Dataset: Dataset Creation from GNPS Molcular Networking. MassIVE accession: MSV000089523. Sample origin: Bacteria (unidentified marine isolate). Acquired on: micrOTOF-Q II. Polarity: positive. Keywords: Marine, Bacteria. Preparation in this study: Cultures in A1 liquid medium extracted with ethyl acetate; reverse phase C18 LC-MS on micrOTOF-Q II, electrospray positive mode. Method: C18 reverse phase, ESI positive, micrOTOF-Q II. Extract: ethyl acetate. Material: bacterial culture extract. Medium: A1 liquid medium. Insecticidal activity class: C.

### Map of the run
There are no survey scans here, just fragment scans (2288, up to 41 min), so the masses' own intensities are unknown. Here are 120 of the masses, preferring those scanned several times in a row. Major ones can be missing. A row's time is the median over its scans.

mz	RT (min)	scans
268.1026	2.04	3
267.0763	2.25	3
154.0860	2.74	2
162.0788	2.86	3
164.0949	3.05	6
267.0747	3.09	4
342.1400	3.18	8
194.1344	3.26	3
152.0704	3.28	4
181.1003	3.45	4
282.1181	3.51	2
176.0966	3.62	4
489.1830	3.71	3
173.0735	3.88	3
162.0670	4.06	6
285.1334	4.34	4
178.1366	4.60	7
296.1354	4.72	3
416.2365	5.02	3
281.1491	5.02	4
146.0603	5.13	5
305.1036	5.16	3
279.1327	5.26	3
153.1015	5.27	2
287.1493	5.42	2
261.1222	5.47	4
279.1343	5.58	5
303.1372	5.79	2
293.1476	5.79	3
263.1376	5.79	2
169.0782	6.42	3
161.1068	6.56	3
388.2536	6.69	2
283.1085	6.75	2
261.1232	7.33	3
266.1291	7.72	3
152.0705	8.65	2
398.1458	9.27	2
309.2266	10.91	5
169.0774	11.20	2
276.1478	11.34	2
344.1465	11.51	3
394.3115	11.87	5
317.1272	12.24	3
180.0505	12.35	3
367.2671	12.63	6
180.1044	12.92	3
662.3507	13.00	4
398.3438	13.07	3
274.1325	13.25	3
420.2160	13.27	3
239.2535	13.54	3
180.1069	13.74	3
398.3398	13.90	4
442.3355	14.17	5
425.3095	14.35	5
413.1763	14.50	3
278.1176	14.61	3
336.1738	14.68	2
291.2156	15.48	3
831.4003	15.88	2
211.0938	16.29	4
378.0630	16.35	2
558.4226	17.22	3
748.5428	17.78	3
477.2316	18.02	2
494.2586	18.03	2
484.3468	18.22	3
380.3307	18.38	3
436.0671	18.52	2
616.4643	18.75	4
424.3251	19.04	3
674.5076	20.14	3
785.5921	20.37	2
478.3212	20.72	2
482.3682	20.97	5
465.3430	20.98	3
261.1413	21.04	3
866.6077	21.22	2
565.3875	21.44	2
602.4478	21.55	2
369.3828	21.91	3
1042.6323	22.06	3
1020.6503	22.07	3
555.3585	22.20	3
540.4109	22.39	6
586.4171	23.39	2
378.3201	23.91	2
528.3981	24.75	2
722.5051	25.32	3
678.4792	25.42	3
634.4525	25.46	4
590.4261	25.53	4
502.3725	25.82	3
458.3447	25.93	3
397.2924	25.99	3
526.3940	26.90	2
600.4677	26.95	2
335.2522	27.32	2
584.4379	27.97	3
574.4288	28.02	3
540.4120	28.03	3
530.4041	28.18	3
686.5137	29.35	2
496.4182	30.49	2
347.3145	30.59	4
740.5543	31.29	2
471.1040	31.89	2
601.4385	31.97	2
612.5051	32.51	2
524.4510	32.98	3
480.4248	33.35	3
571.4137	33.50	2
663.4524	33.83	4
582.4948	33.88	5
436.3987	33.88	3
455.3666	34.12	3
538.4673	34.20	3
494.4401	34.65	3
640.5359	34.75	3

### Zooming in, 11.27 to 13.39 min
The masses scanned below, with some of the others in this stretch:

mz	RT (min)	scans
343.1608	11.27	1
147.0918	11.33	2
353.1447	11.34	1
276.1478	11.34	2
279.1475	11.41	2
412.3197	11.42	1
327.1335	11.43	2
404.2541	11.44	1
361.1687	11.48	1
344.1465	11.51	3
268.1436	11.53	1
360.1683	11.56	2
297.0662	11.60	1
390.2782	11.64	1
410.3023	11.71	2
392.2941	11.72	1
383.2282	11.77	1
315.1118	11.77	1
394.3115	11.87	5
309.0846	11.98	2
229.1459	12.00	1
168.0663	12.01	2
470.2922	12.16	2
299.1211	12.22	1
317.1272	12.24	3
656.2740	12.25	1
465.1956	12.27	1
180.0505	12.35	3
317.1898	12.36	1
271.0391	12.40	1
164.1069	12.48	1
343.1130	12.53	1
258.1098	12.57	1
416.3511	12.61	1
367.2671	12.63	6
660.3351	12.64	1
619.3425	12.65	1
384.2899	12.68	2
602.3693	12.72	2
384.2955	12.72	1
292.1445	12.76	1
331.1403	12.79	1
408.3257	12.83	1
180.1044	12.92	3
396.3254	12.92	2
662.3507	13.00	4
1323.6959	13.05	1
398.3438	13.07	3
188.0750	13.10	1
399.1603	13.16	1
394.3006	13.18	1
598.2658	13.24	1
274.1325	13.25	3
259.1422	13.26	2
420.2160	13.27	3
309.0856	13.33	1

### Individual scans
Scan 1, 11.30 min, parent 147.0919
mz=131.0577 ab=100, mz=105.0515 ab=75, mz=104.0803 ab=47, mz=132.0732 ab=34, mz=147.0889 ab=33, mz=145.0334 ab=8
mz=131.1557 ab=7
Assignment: Ion formula probably C9H11N2+. Some main peaks are unassigned, so the spectrum may be mixed.

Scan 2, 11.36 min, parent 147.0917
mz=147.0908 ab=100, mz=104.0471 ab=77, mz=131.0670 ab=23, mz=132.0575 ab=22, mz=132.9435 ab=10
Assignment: [M+H]+ of C9H10N2; best candidate, uncertain: 2-Phenyl-2-imidazoline, c1ccc(C2=NCCN2)cc1.
Peak assignments:
  147.0908: C9H11N2+ precursor
  104.0471: C7H6N+ (loss of C2H5N)
Chance of each structure for C9H10N2 [M+H]+:
  2-Phenyl-2-imidazoline, c1ccc(C2=NCCN2)cc1 0.68
  other 0.32

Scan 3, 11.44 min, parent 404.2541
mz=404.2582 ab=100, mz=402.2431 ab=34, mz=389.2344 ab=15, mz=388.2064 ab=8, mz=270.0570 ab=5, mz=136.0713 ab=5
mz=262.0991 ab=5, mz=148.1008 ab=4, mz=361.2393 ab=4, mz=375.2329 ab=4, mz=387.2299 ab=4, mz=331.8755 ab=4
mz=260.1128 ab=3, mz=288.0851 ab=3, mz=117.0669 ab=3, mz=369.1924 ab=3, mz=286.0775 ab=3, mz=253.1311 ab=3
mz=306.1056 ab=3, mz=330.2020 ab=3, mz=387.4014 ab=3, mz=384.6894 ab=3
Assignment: Formula candidates: C19H38N3O4S+ 0.13. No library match.

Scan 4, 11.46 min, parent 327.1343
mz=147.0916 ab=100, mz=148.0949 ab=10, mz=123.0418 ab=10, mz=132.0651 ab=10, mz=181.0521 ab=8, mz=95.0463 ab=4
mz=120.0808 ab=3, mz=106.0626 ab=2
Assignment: Formula candidates: C18H19N2O4+ 0.69. Top candidate: [M+H]+ of C18H18N2O4. If C18H19N2O4+: peaks explained: 147.0916 C9H11N2+, 132.0651 C5H10NO3+, 123.0418 C7H7O2+. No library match.

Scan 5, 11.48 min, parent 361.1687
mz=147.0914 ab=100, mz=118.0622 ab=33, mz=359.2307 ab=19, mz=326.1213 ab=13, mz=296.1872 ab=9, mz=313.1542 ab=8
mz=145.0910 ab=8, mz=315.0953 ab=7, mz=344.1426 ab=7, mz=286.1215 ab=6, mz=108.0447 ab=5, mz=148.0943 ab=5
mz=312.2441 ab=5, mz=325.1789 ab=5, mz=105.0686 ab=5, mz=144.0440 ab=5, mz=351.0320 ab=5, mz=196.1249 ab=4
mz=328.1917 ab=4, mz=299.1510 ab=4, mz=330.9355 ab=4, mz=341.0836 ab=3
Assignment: Formula candidates: C18H25N4O2S+ 0.23. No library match.

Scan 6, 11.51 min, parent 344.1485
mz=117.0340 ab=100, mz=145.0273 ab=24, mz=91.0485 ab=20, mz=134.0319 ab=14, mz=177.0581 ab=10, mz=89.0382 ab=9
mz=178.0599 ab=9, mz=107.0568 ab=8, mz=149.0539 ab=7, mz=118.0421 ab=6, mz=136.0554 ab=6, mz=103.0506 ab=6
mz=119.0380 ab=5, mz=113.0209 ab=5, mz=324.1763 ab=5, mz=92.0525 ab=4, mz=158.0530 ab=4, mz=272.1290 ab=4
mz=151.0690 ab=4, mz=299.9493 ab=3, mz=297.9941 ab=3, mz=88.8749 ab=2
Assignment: Ion formula C19H22NO5+; adduct and structure open. Likely class: Cinnamic acids and derivatives.
Peak assignments:
  272.1290: C16H18NO3+ (loss of C3H4O2)
  145.0273: C9H5O2+ (loss of C10H17NO3)
  117.0340: C8H5O+
  89.0382: C7H5+

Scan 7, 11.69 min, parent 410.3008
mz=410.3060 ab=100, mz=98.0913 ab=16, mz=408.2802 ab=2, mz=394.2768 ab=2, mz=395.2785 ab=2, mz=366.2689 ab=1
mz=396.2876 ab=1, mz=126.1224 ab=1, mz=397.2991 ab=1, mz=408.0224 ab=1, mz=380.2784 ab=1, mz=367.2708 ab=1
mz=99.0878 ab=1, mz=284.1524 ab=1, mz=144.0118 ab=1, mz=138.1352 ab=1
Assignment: Ion C27H40NO2+, likely [M+H]+ of C27H39NO2; structure open.

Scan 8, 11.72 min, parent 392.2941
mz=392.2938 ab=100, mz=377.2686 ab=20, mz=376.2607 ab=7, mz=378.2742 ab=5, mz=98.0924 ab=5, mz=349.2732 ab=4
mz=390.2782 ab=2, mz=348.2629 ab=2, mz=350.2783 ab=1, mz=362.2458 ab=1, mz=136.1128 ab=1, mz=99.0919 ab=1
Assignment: Ion formula C27H38NO+; adduct and structure open. Another ion of the same compound would help confirm this.
Peak assignments:
  392.2938: C27H38NO+ precursor
  376.2607: C26H34NO+ (loss of CH4)
  348.2629: C25H34N+ (loss of C2H4O)

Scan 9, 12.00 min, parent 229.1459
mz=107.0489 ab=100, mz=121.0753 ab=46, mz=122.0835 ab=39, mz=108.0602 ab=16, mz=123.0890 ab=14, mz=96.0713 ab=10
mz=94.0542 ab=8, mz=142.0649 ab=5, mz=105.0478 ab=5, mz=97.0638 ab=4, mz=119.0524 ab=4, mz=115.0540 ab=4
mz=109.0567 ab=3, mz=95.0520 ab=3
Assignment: Formula candidates: C13H17N4+ 0.33. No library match.

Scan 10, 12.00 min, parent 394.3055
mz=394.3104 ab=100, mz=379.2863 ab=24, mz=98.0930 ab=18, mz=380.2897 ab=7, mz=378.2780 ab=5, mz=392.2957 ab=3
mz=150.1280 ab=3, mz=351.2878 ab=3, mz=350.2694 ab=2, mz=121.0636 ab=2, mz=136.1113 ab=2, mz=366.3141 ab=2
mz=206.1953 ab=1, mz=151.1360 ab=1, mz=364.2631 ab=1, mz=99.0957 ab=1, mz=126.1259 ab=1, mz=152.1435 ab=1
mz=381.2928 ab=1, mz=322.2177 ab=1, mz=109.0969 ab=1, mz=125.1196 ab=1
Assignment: Ion formula probably C27H40NO+.
Peak assignments:
  394.3104: C27H40NO+ precursor
  378.2780: C26H36NO+ (loss of CH4)
  366.3141: C26H40N+ (loss of CO)
  364.2631: C25H34NO+ (loss of C2H6)
  152.1435: C10H18N+
  150.1280: C10H16N+
  136.1113: C9H14N+
  126.1259: C8H16N+
  121.0636: C8H9O+
Chance of each structure for C27H39NO [M+H]+:
  CC1CCC2C(C)C3C(CC4C5CCC6=CC(=O)C=CC6(C)C5CCC43C)N2C1 (in silico) 0.16
  other 0.84

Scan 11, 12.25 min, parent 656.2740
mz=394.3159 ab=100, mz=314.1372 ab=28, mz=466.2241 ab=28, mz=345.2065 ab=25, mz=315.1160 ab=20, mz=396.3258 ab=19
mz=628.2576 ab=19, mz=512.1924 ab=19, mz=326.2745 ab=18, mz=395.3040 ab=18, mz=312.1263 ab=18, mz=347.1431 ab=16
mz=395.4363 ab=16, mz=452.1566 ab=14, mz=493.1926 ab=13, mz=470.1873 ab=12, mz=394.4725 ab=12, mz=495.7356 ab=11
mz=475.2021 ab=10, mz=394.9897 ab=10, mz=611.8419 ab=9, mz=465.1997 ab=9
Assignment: Formula candidates: C27H46NO17+ 0.32. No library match.

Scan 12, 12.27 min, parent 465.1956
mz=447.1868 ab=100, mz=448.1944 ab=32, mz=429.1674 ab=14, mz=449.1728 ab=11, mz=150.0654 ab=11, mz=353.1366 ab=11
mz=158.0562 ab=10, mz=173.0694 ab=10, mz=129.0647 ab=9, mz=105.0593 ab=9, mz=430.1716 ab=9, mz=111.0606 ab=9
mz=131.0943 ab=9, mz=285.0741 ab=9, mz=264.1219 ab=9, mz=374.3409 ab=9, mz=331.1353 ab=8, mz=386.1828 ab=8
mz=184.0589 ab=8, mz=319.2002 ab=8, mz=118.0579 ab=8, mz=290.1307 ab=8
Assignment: Formula candidates: C22H27F2N4O5+ 0.17. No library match.

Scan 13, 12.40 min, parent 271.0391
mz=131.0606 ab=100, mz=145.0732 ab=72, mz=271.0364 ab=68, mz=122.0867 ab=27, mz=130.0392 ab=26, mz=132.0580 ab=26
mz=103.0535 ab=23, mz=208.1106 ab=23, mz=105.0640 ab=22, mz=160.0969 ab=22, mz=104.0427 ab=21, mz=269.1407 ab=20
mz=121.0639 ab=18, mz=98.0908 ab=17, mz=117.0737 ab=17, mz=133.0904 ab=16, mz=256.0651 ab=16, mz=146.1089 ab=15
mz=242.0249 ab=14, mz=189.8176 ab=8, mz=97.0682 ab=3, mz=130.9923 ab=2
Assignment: Small ions: 105.0640 C3H9N2O2+. Formula candidates: C10H11N2O5S+ 0.23. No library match.

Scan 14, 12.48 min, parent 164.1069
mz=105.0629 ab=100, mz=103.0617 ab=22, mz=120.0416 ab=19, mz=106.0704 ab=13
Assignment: Ion formula probably C10H14NO+. Some main peaks are unassigned, so the spectrum may be mixed.

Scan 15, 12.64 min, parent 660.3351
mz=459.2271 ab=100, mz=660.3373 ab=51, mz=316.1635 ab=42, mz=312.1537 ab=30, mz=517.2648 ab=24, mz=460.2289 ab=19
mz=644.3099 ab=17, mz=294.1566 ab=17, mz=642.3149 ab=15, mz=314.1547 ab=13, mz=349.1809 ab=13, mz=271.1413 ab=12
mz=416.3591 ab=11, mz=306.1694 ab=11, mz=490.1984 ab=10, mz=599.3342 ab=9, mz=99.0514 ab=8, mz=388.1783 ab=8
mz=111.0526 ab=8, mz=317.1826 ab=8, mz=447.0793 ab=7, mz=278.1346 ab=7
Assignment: Ion formula probably C31H46N7O9+.
Peak assignments:
  660.3373: C31H46N7O9+ precursor
  642.3149: C31H44N7O8+ (loss of H2O)
  490.1984: C21H28N7O7+ (loss of C10H18O2)
Chance of each structure for C31H45N7O9 [M+H]+:
  Actinoramide D, COCC(=O)NC(C(=O)N1N=CCCC1C(=O)NC(Cc1ccccc1)C(O)C(C)C(=O)NC1CCN(C(N)=O)C1=O)C(O)C(C)C 0.38
  COCC(=O)NC(C(=O)C(C)C)C(O)N1N=CCCC1C(=O)NC(Cc1ccccc1)C(O)C(C)C(=O)NC1CCN(C(N)=O)C1=O 0.09
  COCC(=O)NC(C(=O)N1NCC=CC1C(=O)NC(Cc1ccccc1)C(O)C(C)C(=O)NC1CCN(C(N)=O)C1=O)C(O)C(C)C (in silico) 0.03
  other 0.50

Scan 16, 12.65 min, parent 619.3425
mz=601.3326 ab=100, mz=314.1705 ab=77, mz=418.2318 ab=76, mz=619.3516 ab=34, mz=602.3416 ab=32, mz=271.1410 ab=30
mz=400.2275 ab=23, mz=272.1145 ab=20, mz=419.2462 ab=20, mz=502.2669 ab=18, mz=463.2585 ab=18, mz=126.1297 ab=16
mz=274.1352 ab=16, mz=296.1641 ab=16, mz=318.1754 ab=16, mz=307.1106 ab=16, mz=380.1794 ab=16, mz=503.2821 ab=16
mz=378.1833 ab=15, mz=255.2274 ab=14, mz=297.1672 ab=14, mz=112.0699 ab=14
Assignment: Precursor loses H2O to 601.3326. Formula candidates: C29H51N2O12+ 0.12. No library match.

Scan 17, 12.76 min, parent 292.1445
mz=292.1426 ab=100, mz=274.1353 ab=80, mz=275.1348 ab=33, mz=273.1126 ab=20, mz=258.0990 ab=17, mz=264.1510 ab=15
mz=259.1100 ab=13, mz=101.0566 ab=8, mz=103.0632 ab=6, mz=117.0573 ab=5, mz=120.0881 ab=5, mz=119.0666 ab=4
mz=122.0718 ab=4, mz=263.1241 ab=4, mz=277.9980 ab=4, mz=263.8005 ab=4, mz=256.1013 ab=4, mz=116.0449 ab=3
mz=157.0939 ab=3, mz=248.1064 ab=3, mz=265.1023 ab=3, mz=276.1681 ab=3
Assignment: Ion C18H18N3O+, likely [M+H]+ of C18H17N3O; structure open.
Peak assignments:
  292.1426: C18H18N3O+ precursor
  274.1353: C18H16N3+ (loss of H2O)
  264.1510: C17H18N3+ (loss of CO)
  258.0990: C17H12N3+
  248.1064: C17H14NO+ (loss of CH4N2)
  122.0718: C6H8N3+ (loss of C12H10O)

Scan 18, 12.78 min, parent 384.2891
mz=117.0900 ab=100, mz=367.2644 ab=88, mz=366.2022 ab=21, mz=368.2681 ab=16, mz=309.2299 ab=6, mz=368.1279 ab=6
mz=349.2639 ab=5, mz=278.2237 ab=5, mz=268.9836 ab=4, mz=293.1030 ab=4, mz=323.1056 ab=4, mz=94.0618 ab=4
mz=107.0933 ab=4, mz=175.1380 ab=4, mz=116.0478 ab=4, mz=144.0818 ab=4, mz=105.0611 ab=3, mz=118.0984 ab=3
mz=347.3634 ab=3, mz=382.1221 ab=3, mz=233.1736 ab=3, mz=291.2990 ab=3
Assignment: Formula candidates: C25H38NO2+ 0.80. Top candidate: [M+H]+ of C25H37NO2. If C25H38NO2+: fragments: 367.2644 C25H35O2+, 117.0900 C6H13O2+. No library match.

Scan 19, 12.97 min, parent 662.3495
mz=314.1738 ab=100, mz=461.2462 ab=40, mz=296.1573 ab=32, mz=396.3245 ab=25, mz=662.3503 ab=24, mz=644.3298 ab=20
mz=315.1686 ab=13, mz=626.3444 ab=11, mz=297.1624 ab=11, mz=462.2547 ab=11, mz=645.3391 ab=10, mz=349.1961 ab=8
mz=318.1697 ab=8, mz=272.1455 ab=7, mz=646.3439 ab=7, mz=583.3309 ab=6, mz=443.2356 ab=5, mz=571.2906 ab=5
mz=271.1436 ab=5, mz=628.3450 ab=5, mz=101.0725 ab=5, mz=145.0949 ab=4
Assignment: Ion C31H48N7O9+, likely [M+H]+ of C31H47N7O9; structure open.
Peak assignments:
  662.3503: C31H48N7O9+ precursor
  644.3298: C31H46N7O8+ (loss of H2O)
  571.2906: C28H39N6O7+ (loss of C3H9NO2)
  315.1686: C18H23N2O3+
  271.1436: C16H19N2O2+
Chance of each structure for C31H47N7O9 [M+H]+:
  Padanamide A, COCC(=O)NC(C(=O)N1NCCCC1C(=O)NC(Cc1ccccc1)C(O)C(C)C(=O)NC1CCN(C(N)=O)C1=O)C(O)C(C)C 0.45
  COCC(=O)NC(C(=O)C(C)C)C(O)N1NCCCC1C(=O)NC(Cc1ccccc1)C(O)C(C)C(=O)NC1CCN(C(N)=O)C1=O 0.15
  other 0.40

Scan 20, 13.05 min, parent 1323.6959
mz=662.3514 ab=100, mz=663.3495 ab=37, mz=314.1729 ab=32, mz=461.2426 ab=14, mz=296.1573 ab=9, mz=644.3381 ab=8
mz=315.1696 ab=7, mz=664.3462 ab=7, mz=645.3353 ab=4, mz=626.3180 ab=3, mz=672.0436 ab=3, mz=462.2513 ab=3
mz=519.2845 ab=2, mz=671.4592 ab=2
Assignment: Comes out with scan 19, and the two masses fit one molecule, C31H47N7O9, as [M+H]+ there and [2M+H]+ here. The ion is then C62H95N14O18+.

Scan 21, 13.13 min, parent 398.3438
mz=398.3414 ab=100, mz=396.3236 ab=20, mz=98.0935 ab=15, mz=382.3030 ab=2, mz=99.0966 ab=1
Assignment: Ion formula C27H44NO+; adduct and structure open. A better scan would help confirm this.

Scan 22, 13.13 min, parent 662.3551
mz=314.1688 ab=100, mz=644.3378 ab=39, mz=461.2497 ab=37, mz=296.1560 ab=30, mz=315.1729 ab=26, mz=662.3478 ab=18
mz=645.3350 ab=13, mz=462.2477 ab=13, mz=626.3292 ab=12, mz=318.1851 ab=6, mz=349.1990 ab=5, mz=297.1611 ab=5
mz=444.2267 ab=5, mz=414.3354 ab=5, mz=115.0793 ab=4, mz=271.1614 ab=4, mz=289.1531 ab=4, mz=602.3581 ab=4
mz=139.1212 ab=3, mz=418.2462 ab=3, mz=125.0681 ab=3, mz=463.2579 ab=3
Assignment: Ion C31H48N7O9+, likely [M+H]+ of C31H47N7O9; structure open.
Peak assignments:
  662.3478: C31H48N7O9+ precursor
  644.3378: C31H46N7O8+ (loss of H2O)
  626.3292: C31H44N7O7+ (loss of 2 H2O)
Chance of each structure for C31H47N7O9 [M+H]+:
  Padanamide A, COCC(=O)NC(C(=O)N1NCCCC1C(=O)NC(Cc1ccccc1)C(O)C(C)C(=O)NC1CCN(C(N)=O)C1=O)C(O)C(C)C 0.46
  other 0.54

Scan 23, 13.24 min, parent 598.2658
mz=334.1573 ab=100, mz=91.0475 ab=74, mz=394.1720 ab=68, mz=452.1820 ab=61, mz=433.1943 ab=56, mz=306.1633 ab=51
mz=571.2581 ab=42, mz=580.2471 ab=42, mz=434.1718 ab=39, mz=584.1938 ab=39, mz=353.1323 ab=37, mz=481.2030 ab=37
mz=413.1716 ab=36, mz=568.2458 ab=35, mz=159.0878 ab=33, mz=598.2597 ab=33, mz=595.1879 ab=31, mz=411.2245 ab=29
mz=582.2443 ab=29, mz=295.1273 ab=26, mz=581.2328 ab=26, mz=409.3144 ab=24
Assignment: Ion formula probably C33H36N5O6+.
Peak assignments:
  598.2597: C33H36N5O6+ precursor
  581.2328: C33H33N4O6+ (loss of NH3)
  580.2471: C33H34N5O5+ (loss of H2O)
  571.2581: C32H35N4O6+ (loss of HCN)
  306.1633: C12H24N3O6+
  295.1273: C14H19N2O5+
  159.0878: C5H11N4O2+

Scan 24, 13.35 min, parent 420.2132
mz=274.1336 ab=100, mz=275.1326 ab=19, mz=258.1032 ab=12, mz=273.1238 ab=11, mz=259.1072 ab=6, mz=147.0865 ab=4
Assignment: Formula candidates: C21H30N3O6+ 0.18. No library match.

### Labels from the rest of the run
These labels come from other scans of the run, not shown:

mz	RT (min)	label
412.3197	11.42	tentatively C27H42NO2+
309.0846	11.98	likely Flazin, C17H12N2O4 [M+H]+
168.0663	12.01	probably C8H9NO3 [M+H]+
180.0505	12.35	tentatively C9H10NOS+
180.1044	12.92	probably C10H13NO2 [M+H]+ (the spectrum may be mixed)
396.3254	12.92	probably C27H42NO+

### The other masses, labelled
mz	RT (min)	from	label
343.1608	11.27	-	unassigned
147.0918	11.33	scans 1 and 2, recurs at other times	tentatively 2-Phenyl-2-imidazoline, C9H10N2 [M+H]+ (perhaps background, or a peak's tail)
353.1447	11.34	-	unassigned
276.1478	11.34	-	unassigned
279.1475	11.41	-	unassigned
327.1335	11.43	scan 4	unassigned
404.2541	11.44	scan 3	unassigned
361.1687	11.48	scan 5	unassigned
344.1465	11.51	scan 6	C19H22NO5+
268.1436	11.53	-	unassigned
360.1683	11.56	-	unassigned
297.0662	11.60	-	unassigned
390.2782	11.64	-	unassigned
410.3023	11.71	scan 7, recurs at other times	probably C27H39NO2 [M+H]+ (perhaps background, or a peak's tail)
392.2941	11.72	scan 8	probably C27H38NO+
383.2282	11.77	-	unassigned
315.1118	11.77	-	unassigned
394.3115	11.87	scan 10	tentatively C27H40NO+
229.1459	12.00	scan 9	unassigned
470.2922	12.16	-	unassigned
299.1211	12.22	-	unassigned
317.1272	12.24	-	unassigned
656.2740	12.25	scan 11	unassigned
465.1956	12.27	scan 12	unassigned
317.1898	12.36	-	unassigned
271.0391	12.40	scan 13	unassigned
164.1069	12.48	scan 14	tentatively C10H14NO+ (the spectrum may be mixed)
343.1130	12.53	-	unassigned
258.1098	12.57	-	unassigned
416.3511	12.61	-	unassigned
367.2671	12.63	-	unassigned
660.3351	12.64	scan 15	tentatively C31H46N7O9+
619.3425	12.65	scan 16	unassigned
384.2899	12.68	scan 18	unassigned
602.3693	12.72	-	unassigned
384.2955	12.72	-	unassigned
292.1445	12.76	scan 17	probably C18H17N3O [M+H]+
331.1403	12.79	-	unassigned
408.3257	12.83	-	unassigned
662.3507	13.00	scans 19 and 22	probably C31H47N7O9 [M+H]+
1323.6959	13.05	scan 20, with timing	probably [2M+H]+ of the molecule that gives 662.3507 (C31H47N7O9)
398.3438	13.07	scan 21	probably C27H44NO+
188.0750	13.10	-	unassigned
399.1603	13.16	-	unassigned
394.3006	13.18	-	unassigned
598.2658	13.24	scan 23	tentatively C33H36N5O6+
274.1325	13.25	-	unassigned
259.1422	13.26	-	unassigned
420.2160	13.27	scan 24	unassigned
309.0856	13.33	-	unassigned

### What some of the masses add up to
- At 13.00 min, 2 masses probably come from one molecule, C31H47N7O9: 662.3507 [M+H]+ and 1323.6959 [2M+H]+.